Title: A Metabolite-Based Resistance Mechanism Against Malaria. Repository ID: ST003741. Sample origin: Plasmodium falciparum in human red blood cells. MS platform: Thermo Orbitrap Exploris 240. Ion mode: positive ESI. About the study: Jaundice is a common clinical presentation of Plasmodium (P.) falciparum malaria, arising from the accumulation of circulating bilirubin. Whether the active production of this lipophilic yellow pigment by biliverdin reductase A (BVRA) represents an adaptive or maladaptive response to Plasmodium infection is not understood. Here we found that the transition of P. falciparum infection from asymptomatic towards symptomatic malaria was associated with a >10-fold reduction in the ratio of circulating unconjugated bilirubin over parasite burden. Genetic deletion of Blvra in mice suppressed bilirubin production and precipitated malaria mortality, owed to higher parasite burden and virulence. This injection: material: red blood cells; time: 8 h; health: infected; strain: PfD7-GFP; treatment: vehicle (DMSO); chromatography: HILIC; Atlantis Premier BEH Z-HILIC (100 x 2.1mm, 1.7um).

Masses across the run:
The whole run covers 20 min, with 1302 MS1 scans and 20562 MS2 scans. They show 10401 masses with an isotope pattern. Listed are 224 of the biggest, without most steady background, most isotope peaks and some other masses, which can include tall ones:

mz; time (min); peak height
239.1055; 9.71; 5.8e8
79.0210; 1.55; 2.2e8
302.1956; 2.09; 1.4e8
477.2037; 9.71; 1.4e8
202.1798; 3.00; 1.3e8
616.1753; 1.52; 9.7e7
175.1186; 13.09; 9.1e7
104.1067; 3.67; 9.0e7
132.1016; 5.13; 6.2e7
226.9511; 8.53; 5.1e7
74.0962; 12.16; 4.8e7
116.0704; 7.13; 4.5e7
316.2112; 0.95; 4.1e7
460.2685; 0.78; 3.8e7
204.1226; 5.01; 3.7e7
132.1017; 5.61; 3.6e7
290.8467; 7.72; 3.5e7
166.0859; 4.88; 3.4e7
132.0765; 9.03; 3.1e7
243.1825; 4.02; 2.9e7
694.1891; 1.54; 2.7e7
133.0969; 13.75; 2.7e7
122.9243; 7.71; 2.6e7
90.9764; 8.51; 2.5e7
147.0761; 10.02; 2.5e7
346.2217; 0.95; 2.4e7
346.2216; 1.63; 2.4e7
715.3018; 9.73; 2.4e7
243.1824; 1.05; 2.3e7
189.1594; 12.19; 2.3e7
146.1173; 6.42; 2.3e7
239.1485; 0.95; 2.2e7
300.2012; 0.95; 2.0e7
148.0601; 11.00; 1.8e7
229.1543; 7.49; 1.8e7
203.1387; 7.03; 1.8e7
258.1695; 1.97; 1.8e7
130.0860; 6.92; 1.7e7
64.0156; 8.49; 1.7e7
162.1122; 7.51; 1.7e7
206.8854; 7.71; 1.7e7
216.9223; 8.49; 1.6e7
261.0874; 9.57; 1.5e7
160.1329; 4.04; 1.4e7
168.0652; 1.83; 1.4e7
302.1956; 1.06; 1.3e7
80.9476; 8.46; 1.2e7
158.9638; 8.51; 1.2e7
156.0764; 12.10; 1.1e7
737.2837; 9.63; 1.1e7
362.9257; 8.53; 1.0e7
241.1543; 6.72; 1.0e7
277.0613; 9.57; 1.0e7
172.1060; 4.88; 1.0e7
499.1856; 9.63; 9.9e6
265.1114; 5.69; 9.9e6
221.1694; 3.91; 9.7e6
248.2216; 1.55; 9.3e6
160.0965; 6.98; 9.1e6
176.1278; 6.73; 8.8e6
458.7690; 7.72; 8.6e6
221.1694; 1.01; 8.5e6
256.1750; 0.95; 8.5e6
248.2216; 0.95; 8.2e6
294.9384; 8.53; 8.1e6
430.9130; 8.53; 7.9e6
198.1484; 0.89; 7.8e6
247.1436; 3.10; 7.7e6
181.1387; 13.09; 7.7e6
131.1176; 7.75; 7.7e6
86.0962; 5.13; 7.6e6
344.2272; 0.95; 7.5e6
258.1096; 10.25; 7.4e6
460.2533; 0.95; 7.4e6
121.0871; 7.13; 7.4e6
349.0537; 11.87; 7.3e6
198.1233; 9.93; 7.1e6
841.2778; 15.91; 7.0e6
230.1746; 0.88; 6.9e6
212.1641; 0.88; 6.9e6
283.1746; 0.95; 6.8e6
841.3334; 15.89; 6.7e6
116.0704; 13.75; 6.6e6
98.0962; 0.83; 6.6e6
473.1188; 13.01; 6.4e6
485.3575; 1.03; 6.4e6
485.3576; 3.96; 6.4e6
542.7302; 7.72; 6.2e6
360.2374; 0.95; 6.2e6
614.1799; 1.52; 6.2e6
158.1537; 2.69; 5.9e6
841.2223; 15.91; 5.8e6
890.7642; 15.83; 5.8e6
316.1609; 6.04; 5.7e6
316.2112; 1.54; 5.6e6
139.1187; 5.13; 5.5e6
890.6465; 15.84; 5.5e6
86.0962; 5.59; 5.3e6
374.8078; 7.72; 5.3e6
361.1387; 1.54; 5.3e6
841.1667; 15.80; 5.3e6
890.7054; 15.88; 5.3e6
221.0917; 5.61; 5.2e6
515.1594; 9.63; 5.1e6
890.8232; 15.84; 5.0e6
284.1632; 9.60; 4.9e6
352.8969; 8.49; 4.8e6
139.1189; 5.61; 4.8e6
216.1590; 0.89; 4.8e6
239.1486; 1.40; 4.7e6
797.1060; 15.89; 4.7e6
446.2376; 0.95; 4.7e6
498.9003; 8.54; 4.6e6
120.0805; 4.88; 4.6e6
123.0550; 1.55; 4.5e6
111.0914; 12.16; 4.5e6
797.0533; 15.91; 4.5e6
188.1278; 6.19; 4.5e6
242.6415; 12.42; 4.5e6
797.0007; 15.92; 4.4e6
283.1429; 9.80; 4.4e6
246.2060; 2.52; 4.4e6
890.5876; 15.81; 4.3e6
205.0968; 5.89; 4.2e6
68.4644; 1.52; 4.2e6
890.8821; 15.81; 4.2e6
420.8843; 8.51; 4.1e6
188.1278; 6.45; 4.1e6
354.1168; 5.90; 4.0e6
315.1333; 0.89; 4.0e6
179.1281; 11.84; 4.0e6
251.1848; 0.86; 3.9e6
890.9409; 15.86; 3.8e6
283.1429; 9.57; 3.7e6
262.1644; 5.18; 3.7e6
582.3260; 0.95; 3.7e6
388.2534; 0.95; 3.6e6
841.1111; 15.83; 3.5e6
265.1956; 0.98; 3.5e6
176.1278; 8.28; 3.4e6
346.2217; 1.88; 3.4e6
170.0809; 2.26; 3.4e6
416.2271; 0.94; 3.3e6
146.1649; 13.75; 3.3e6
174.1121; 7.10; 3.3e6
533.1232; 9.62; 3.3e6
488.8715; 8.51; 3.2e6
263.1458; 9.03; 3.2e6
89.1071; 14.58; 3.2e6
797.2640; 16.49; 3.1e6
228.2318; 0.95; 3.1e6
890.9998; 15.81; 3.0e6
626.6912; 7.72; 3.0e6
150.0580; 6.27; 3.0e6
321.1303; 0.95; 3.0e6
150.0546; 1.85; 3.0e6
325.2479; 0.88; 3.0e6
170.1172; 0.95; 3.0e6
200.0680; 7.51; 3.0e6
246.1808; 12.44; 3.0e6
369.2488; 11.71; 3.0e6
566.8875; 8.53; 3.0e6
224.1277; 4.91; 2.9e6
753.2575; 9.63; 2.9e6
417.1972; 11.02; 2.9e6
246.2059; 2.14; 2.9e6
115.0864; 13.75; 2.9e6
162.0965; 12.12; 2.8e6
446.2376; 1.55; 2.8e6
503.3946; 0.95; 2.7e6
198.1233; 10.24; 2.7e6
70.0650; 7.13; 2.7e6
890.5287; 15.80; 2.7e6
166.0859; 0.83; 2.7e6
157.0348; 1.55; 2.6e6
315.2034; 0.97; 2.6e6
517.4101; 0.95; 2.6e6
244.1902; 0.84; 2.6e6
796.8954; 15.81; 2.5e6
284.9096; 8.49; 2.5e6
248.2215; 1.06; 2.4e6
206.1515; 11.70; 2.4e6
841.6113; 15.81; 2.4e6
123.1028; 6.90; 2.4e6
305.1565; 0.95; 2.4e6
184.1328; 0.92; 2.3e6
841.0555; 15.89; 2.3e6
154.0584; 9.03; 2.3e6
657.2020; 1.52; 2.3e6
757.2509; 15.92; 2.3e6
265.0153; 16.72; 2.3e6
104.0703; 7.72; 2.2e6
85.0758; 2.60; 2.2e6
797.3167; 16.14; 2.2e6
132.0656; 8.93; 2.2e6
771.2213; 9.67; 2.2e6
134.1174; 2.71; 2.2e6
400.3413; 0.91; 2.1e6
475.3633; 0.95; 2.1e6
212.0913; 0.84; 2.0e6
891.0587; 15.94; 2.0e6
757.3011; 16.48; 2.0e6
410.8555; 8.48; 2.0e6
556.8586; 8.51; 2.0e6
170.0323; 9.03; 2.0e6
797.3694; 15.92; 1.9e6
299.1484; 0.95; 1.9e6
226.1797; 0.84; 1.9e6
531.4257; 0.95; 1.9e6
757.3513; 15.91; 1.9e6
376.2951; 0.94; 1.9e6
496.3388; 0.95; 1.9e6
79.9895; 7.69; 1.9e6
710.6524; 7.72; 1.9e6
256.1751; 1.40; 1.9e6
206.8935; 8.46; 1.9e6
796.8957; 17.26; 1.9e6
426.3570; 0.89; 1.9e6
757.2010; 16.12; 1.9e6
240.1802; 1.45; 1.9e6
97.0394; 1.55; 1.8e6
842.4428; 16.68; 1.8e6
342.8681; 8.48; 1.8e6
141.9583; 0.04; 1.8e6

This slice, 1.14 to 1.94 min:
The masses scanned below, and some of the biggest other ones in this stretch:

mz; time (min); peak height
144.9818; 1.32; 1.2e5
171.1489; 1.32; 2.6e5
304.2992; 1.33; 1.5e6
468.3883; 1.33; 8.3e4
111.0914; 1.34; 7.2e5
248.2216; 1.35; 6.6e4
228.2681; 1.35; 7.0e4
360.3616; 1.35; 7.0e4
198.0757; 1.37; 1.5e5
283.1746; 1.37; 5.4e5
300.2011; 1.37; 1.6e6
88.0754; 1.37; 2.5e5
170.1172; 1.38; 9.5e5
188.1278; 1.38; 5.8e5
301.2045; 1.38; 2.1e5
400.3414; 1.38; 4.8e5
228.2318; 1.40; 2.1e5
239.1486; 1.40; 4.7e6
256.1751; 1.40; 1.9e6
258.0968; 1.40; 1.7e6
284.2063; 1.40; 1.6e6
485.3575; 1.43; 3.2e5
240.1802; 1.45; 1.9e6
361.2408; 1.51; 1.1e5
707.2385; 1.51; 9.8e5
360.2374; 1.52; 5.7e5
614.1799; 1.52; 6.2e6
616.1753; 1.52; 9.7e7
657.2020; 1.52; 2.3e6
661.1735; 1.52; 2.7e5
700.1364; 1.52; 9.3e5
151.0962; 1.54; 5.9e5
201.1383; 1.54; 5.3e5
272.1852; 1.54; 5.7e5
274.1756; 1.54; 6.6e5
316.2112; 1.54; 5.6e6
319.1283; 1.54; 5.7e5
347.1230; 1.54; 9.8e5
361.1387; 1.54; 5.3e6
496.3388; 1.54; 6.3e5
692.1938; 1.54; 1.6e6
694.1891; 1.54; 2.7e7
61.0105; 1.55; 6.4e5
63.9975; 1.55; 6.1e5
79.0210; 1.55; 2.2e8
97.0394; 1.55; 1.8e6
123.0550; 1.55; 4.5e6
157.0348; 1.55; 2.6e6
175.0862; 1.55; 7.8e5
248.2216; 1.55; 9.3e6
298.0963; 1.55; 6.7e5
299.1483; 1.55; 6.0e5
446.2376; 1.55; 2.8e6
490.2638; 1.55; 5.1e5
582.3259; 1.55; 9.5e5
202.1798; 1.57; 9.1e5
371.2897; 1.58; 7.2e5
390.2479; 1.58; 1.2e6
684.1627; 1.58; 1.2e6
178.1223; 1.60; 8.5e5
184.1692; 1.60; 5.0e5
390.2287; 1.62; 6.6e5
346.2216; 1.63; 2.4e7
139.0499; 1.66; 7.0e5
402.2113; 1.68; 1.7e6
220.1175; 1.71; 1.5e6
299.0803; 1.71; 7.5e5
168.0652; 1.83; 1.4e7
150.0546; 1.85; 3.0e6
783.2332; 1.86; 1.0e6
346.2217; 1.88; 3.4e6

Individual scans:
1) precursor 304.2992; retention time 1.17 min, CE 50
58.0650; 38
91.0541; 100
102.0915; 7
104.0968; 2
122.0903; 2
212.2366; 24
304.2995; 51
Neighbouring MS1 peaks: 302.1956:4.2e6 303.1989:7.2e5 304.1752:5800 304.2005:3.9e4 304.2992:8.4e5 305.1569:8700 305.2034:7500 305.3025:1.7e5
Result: Ion formula C21H38N+; adduct and structure open. Estimated probability 1.00.

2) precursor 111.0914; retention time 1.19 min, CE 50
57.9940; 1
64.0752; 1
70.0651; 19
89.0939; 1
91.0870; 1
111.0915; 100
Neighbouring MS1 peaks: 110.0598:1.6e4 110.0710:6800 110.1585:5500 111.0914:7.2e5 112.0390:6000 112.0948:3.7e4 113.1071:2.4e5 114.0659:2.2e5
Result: Ion formula C6H11N2+; adduct and structure open. Estimated probability 0.99.

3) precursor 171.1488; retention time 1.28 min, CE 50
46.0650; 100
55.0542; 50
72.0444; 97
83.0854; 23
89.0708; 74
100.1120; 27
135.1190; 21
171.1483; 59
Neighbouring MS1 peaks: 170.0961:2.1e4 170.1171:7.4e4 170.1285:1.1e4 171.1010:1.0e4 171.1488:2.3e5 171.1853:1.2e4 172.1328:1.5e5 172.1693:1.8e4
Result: Fragment formulas: 72.0444 C3H6NO+, 46.0650 C2H8N+. [M+H]+ of C9H18N2O: 3-Cyclohexyl-1,1-dimethylurea, CN(C)C(=O)NC1CCCCC1. Estimated probability 0.92. Class: Organic carbonic acids and derivatives.
Possible structures for C9H18N2O [M+H]+ (probability):
  3-Cyclohexyl-1,1-dimethylurea, CN(C)C(=O)NC1CCCCC1, p=0.92
  none of these, p=0.08

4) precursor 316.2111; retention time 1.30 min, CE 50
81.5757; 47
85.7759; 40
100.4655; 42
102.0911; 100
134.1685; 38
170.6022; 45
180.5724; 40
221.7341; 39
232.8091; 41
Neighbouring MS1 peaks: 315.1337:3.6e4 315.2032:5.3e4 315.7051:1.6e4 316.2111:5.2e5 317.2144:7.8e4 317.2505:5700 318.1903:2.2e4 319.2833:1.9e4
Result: Tentative composition C16H30NO5+. Much of the strong signal is not assigned to this ion.

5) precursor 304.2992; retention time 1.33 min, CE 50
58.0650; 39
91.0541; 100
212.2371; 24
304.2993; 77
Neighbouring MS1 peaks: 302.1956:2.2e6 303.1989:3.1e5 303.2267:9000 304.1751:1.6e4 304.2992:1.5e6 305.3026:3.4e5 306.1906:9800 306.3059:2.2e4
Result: Peaks explained: 212.2371 C14H30N+, 91.0541 C7H7+, 58.0650 C3H8N+. [M]+ of C21H38N: Benzododecinium, CCCCCCCCCCCC[N+](C)(C)Cc1ccccc1, or an isomer much like it. Estimated probability 0.97.

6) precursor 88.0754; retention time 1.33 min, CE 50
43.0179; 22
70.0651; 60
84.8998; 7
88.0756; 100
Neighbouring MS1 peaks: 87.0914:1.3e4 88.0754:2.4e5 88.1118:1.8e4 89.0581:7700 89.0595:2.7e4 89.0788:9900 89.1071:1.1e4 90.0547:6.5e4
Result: Assigned product ions: 70.0651 C4H8N+, 43.0179 C2H3O+. Ion formula C4H10NO+; adduct and structure open. May be an in-source fragment. Estimated probability 1.00.

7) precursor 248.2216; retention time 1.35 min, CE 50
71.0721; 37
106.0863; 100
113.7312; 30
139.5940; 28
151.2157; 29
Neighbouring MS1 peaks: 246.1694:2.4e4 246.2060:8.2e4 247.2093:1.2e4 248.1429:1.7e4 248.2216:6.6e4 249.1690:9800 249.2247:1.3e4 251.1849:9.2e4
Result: Ion formula C13H30NO3+; adduct and structure open. This scan alone may not settle the call. Estimated probability 0.94.

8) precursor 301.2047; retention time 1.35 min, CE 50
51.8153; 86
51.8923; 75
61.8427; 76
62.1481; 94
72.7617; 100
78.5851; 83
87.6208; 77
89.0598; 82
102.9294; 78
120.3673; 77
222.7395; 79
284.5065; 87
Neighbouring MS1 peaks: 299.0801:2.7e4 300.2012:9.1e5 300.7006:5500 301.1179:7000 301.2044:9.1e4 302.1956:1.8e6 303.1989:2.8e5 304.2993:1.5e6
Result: Ion formula C12H30NO7+; adduct and structure open. What was isolated is the M+1 isotope of that ion.

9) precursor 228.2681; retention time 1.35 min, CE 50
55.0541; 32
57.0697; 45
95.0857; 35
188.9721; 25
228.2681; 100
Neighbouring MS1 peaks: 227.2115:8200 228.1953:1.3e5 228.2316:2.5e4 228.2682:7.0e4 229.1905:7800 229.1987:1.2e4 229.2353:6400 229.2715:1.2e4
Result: Ion formula C15H34N+; adduct and structure open. Estimated probability 1.00. Class: Organonitrogen compounds.

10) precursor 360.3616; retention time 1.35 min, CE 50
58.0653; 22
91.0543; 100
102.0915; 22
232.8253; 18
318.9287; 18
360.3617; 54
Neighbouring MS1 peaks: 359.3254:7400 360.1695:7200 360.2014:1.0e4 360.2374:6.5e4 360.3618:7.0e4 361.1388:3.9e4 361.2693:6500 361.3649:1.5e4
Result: Ion formula C25H46N+; adduct and structure open. Estimated probability 1.00.

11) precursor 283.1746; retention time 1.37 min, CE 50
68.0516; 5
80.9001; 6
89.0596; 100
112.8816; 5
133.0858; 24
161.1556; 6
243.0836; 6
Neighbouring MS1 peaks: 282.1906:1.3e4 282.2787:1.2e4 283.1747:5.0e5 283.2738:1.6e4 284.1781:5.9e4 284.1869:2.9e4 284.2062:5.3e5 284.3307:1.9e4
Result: [M+H]+ of C12H26O7; best candidate, uncertain: Hexaethylene glycol, OCCOCCOCCOCCOCCOCCO. Estimated probability 0.65. Class: Organooxygen compounds.
Possible structures for C12H26O7 [M+H]+ (probability):
  Hexaethylene glycol, OCCOCCOCCOCCOCCOCCO, p=0.65
  none of these, p=0.35

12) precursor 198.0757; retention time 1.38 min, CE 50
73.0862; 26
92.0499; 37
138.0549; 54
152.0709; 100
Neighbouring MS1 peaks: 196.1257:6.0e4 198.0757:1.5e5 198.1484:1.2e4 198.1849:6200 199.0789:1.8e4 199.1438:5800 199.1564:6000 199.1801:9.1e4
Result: Fragment formulas: 152.0709 C8H10NO2+, 138.0549 C7H8NO2+, 92.0499 C6H6N+. Ion formula C9H12NO4+; adduct and structure open. Estimated probability 1.00.

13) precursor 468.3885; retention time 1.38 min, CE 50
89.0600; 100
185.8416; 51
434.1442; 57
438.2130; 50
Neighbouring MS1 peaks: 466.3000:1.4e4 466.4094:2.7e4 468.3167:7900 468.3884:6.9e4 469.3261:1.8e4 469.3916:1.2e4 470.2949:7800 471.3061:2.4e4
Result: Tentative composition C24H54NO7+. Much of the strong signal is not assigned to this ion.

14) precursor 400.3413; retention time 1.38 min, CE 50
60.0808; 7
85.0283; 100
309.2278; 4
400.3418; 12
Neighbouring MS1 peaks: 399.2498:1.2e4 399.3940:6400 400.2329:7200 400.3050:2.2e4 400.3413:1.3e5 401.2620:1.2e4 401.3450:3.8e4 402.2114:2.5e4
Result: Assigned product ions: 85.0283 C4H5O2+, 60.0808 C3H10N+. Ion formula C23H46NO4+; adduct and structure open. Estimated probability 0.97. Class: Fatty Acyls.

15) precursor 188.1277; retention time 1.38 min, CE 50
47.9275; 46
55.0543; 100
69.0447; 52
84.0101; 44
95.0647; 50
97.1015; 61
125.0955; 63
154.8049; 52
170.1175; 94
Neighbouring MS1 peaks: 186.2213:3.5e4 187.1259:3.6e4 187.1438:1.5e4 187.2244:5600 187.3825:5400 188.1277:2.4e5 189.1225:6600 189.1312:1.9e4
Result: Ion formula C9H18NO3+; adduct and structure open. Estimated probability 0.98.

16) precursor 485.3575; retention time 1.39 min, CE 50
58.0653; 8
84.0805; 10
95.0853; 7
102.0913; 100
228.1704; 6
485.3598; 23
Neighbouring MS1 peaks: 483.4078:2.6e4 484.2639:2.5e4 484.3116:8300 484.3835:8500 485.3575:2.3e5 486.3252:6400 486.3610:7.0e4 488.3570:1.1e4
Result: Fragments: 102.0913 C5H12NO+, 84.0805 C5H10N+. Tentative composition C26H49N2O6+. Estimated probability 0.88.
Possible structures for C26H48N2O6 [M+H]+ (probability):
  CC1(C)CC(OC(=O)CCC(=O)OC2CC(C)(C)N(CCO)C(C)(C)C2)CC(C)(C)N1CCO, p=0.11
  CC1(C)CC(C(CC(=O)O)(C(=O)O)C2CC(C)(C)N(CCO)C(C)(C)C2)CC(C)(C)N1CCO, p=0.04
  CCON1C(C)(C)CC(OC(=O)CCC(=O)OC2CC(C)(C)N(OCC)C(C)(C)C2)CC1(C)C, p=0.03
  none of these, p=0.82

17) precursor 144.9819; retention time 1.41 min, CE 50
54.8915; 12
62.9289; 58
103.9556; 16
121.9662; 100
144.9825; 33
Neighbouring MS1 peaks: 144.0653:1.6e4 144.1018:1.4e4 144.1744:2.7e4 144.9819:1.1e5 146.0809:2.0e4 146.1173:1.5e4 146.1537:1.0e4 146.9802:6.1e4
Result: Reads as inorganic or metal-containing ion. Estimated probability 0.65.

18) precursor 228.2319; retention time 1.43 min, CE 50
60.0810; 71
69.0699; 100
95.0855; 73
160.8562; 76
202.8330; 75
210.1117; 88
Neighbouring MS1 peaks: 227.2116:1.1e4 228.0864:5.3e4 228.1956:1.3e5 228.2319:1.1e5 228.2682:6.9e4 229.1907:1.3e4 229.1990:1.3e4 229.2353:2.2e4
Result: Tentative composition C14H30NO+. Estimated probability 0.51. The spectrum may be mixed.

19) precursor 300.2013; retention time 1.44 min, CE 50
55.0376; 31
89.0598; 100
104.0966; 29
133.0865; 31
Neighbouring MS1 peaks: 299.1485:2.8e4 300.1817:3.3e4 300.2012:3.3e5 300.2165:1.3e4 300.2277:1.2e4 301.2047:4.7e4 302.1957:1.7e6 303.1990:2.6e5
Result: Elutes with scan 11, and the two masses fit one molecule, C12H26O7, as [M+H]+ there and [M+NH4]+ here. [M+NH4]+ of C12H26O7; a weak lead is Hexaethylene glycol, OCCOCCOCCOCCOCCOCCO or something close to it. Estimated probability 0.53.
Possible structures for C12H26O7 [M+NH4]+ (probability):
  Hexaethylene glycol, OCCOCCOCCOCCOCCOCCO, p=0.49
  none of these, p=0.51

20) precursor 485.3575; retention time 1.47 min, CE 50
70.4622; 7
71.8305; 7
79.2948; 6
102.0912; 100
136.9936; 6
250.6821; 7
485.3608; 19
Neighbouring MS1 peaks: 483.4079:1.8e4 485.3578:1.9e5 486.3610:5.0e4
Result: Tentative composition C26H49N2O6+. This scan alone may not settle the call. Estimated probability 0.87.
Possible structures for C26H48N2O6 [M+H]+ (probability):
  CC1(C)CC(OC(=O)CCC(=O)OC2CC(C)(C)N(CCO)C(C)(C)C2)CC(C)(C)N1CCO, p=0.09
  CC1(C)CC(C(CC(=O)O)(C(=O)O)C2CC(C)(C)N(CCO)C(C)(C)C2)CC(C)(C)N1CCO, p=0.03
  CCON1C(C)(C)CC(OC(=O)CCC(=O)OC2CC(C)(C)N(OCC)C(C)(C)C2)CC1(C)C, p=0.03
  none of these, p=0.85

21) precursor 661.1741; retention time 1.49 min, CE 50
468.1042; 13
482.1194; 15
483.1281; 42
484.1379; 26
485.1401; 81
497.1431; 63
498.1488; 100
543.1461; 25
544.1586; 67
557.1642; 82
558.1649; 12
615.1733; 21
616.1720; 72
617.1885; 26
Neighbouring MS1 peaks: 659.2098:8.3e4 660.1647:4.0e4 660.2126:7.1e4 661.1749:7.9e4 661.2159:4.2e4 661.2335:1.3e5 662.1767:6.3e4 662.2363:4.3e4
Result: Candidate ion formulas, none certain: C42H27F2N2O2S+, score 0.34. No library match. The spectrum may be mixed.

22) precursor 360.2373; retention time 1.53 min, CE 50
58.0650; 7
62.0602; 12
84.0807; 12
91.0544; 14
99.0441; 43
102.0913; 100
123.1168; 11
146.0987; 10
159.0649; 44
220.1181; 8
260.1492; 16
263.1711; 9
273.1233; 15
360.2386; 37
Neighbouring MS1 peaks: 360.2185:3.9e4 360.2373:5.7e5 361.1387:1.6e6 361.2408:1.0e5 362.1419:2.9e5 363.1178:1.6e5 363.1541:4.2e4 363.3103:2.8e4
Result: Fragments: 159.0649 C7H11O4+, 102.0913 C5H12NO+, 99.0441 C5H7O2+. Tentative composition C18H34NO6+. Estimated probability 0.81.

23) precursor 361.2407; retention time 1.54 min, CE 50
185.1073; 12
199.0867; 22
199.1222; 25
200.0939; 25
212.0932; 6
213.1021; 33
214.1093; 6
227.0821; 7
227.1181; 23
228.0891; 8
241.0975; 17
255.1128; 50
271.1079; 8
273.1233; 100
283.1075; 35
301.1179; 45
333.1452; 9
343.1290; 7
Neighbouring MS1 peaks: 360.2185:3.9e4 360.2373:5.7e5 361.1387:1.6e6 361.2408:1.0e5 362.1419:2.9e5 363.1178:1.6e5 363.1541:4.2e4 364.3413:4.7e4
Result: Tentative composition C18H34NO6+. What was isolated is the M+1 isotope of that ion. The spectrum may be mixed.

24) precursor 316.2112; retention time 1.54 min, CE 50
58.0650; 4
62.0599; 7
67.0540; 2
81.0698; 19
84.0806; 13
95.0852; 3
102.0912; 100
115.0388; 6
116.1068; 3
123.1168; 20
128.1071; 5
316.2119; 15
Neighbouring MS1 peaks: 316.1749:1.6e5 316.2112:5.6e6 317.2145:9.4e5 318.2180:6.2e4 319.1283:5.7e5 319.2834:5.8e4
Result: Fragments: 123.1168 C9H15+, 115.0388 C5H7O3+, 102.0912 C5H12NO+, 84.0806 C5H10N+, 81.0698 C6H9+, 62.0599 C2H8NO+. Ion C16H30NO5+, likely [M+H]+ of C16H29NO5; structure open. Estimated probability 0.89. Class: Fatty Acyls.
Possible structures for C16H29NO5 [M+H]+ (probability):
  COC(=O)CCC(=O)OCCN1C(C)(C)CC(O)CC1(C)C, p=0.11
  CC1(C)CC(OC(=O)CCCC(=O)O)CC(C)(C)N1CCO (in silico), p=0.03
  COC(=O)CCC(=O)OC1CC(C)(C)N(CCO)C(C)(C)C1 (in silico), p=0.03
  none of these, p=0.83

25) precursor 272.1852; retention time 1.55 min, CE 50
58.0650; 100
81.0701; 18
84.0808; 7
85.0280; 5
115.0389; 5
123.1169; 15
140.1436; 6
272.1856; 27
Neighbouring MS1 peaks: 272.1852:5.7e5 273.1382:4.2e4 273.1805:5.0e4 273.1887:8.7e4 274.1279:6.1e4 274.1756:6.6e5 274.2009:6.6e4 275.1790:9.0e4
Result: Ion formula C14H26NO4+; adduct and structure open. Estimated probability 1.00.

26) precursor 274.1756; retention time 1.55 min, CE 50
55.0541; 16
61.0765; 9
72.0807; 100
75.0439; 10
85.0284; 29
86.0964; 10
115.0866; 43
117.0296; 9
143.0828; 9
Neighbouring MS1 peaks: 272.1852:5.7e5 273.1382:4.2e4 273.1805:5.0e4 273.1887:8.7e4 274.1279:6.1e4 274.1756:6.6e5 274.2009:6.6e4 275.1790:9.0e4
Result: Formula only (level 4): C12H23N3O4, [M+H]+.

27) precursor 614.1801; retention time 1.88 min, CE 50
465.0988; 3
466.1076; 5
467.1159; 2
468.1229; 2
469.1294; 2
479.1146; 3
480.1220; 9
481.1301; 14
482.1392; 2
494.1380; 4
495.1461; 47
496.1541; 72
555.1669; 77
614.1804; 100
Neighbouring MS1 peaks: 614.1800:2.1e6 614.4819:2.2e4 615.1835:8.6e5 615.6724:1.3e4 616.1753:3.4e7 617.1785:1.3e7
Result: [2M+NH4]+ of C11H14N4O4S; a weak lead is 5'-Methylthioinosine, CSCC1OC(n2cnc3c(=O)[nH]cnc32)C(O)C1O or something close to it. Another ion of the same compound would help confirm this. Estimated probability 0.61.

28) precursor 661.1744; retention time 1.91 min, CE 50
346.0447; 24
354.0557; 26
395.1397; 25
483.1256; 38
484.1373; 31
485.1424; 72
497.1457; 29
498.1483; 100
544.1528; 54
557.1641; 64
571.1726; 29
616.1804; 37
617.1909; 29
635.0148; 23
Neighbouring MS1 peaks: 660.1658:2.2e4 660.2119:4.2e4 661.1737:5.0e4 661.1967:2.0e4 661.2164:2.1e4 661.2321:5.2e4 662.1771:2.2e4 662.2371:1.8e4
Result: Precursor loses C6H8O6 to 485.1424. Tentative composition C29H34NaO16+. This scan alone may not settle the call. Estimated probability 0.85. The spectrum may be mixed.

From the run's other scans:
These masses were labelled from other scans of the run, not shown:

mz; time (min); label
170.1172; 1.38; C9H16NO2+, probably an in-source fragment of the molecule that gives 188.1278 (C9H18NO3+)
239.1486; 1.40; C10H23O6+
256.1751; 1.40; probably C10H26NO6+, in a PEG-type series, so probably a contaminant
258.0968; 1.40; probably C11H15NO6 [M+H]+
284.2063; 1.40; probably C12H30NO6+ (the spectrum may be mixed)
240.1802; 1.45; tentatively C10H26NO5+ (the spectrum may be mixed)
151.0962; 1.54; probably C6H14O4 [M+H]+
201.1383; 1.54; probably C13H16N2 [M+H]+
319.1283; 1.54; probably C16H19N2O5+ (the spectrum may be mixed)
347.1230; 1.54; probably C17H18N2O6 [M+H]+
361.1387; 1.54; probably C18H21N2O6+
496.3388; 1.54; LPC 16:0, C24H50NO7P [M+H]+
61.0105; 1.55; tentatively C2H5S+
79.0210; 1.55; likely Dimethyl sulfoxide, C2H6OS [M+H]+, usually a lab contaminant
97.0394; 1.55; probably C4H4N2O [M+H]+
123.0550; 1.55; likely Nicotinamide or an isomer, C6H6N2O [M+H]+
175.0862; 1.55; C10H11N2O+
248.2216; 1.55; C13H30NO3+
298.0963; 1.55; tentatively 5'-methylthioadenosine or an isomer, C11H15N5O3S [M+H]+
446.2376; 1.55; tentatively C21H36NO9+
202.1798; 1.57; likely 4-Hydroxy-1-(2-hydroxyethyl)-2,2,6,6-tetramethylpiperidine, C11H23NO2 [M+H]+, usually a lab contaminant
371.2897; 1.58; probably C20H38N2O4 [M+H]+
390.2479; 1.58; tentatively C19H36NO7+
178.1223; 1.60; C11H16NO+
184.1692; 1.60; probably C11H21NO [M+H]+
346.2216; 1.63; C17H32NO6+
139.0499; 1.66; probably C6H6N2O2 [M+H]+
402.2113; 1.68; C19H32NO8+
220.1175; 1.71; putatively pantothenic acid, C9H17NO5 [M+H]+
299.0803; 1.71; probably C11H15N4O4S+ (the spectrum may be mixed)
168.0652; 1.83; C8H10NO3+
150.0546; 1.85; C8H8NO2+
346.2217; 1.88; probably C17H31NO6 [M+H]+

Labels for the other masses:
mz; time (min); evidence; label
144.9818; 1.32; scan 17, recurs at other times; probably an inorganic or metal-containing ion (perhaps background, or a peak's tail)
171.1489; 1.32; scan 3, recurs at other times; 3-Cyclohexyl-1,1-dimethylurea, C9H18N2O [M+H]+ (perhaps background, or a peak's tail)
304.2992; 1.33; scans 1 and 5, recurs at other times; Benzododecinium or an isomer, C21H38N [M]+, usually a lab contaminant (perhaps background, or a peak's tail)
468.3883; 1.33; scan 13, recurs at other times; tentatively C24H54NO7+ (the spectrum may be mixed) (perhaps background, or a peak's tail)
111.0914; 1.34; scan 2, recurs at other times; C6H11N2+ (perhaps background, or a peak's tail)
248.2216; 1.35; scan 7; probably C13H30NO3+
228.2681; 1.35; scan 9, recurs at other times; C15H34N+ (perhaps background, or a peak's tail)
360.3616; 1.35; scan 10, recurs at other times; C25H46N+ (perhaps background, or a peak's tail)
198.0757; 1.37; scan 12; C9H12NO4+
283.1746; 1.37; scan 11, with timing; probably [M+H]+ of the molecule that gives 300.2011 (tentatively Hexaethylene glycol or an isomer), usually a lab contaminant
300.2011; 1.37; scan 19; tentatively Hexaethylene glycol or an isomer, C12H26O7 [M+NH4]+, usually a lab contaminant
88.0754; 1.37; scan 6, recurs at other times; C4H10NO+ (perhaps background, or a peak's tail)
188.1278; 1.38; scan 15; C9H18NO3+
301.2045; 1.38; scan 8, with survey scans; probably an isotope peak of 300.2011
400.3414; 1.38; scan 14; C23H46NO4+
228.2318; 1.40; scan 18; tentatively C14H30NO+ (the spectrum may be mixed)
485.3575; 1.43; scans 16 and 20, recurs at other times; tentatively C26H49N2O6+ (perhaps background, or a peak's tail)
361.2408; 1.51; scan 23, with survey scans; probably an isotope peak of 360.2374
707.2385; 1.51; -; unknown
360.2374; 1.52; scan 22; tentatively C18H34NO6+, in a PEG-type series, so probably a contaminant
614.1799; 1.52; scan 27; tentatively 5'-Methylthioinosine or an isomer, C11H14N4O4S [2M+NH4]+
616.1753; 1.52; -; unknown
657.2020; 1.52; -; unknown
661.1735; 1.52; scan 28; tentatively C29H34NaO16+ (the spectrum may be mixed)
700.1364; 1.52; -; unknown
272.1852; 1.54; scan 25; C14H26NO4+, in a PEG-type series, so probably a contaminant
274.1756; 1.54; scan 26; probably C12H23N3O4 [M+H]+
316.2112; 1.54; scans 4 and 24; probably C16H29NO5 [M+H]+, in a PEG-type series, so probably a contaminant
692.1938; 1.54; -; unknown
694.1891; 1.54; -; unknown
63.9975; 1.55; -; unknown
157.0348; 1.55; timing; probably [2M+H]+ of the molecule that gives 79.0210 (likely Dimethyl sulfoxide), usually a lab contaminant
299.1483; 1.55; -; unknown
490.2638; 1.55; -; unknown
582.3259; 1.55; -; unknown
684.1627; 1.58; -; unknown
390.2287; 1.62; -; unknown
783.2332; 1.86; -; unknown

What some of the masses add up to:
- At 1.37 min, 2 masses probably come from one molecule, tentatively Hexaethylene glycol or an isomer (C12H26O7), usually a lab contaminant: 300.2011 [M+NH4]+ and 283.1746 [M+H]+.
- At 1.55 min, 2 masses probably come from one molecule, likely Dimethyl sulfoxide (C2H6OS), usually a lab contaminant: 79.0210 [M+H]+ and 157.0348 [2M+H]+.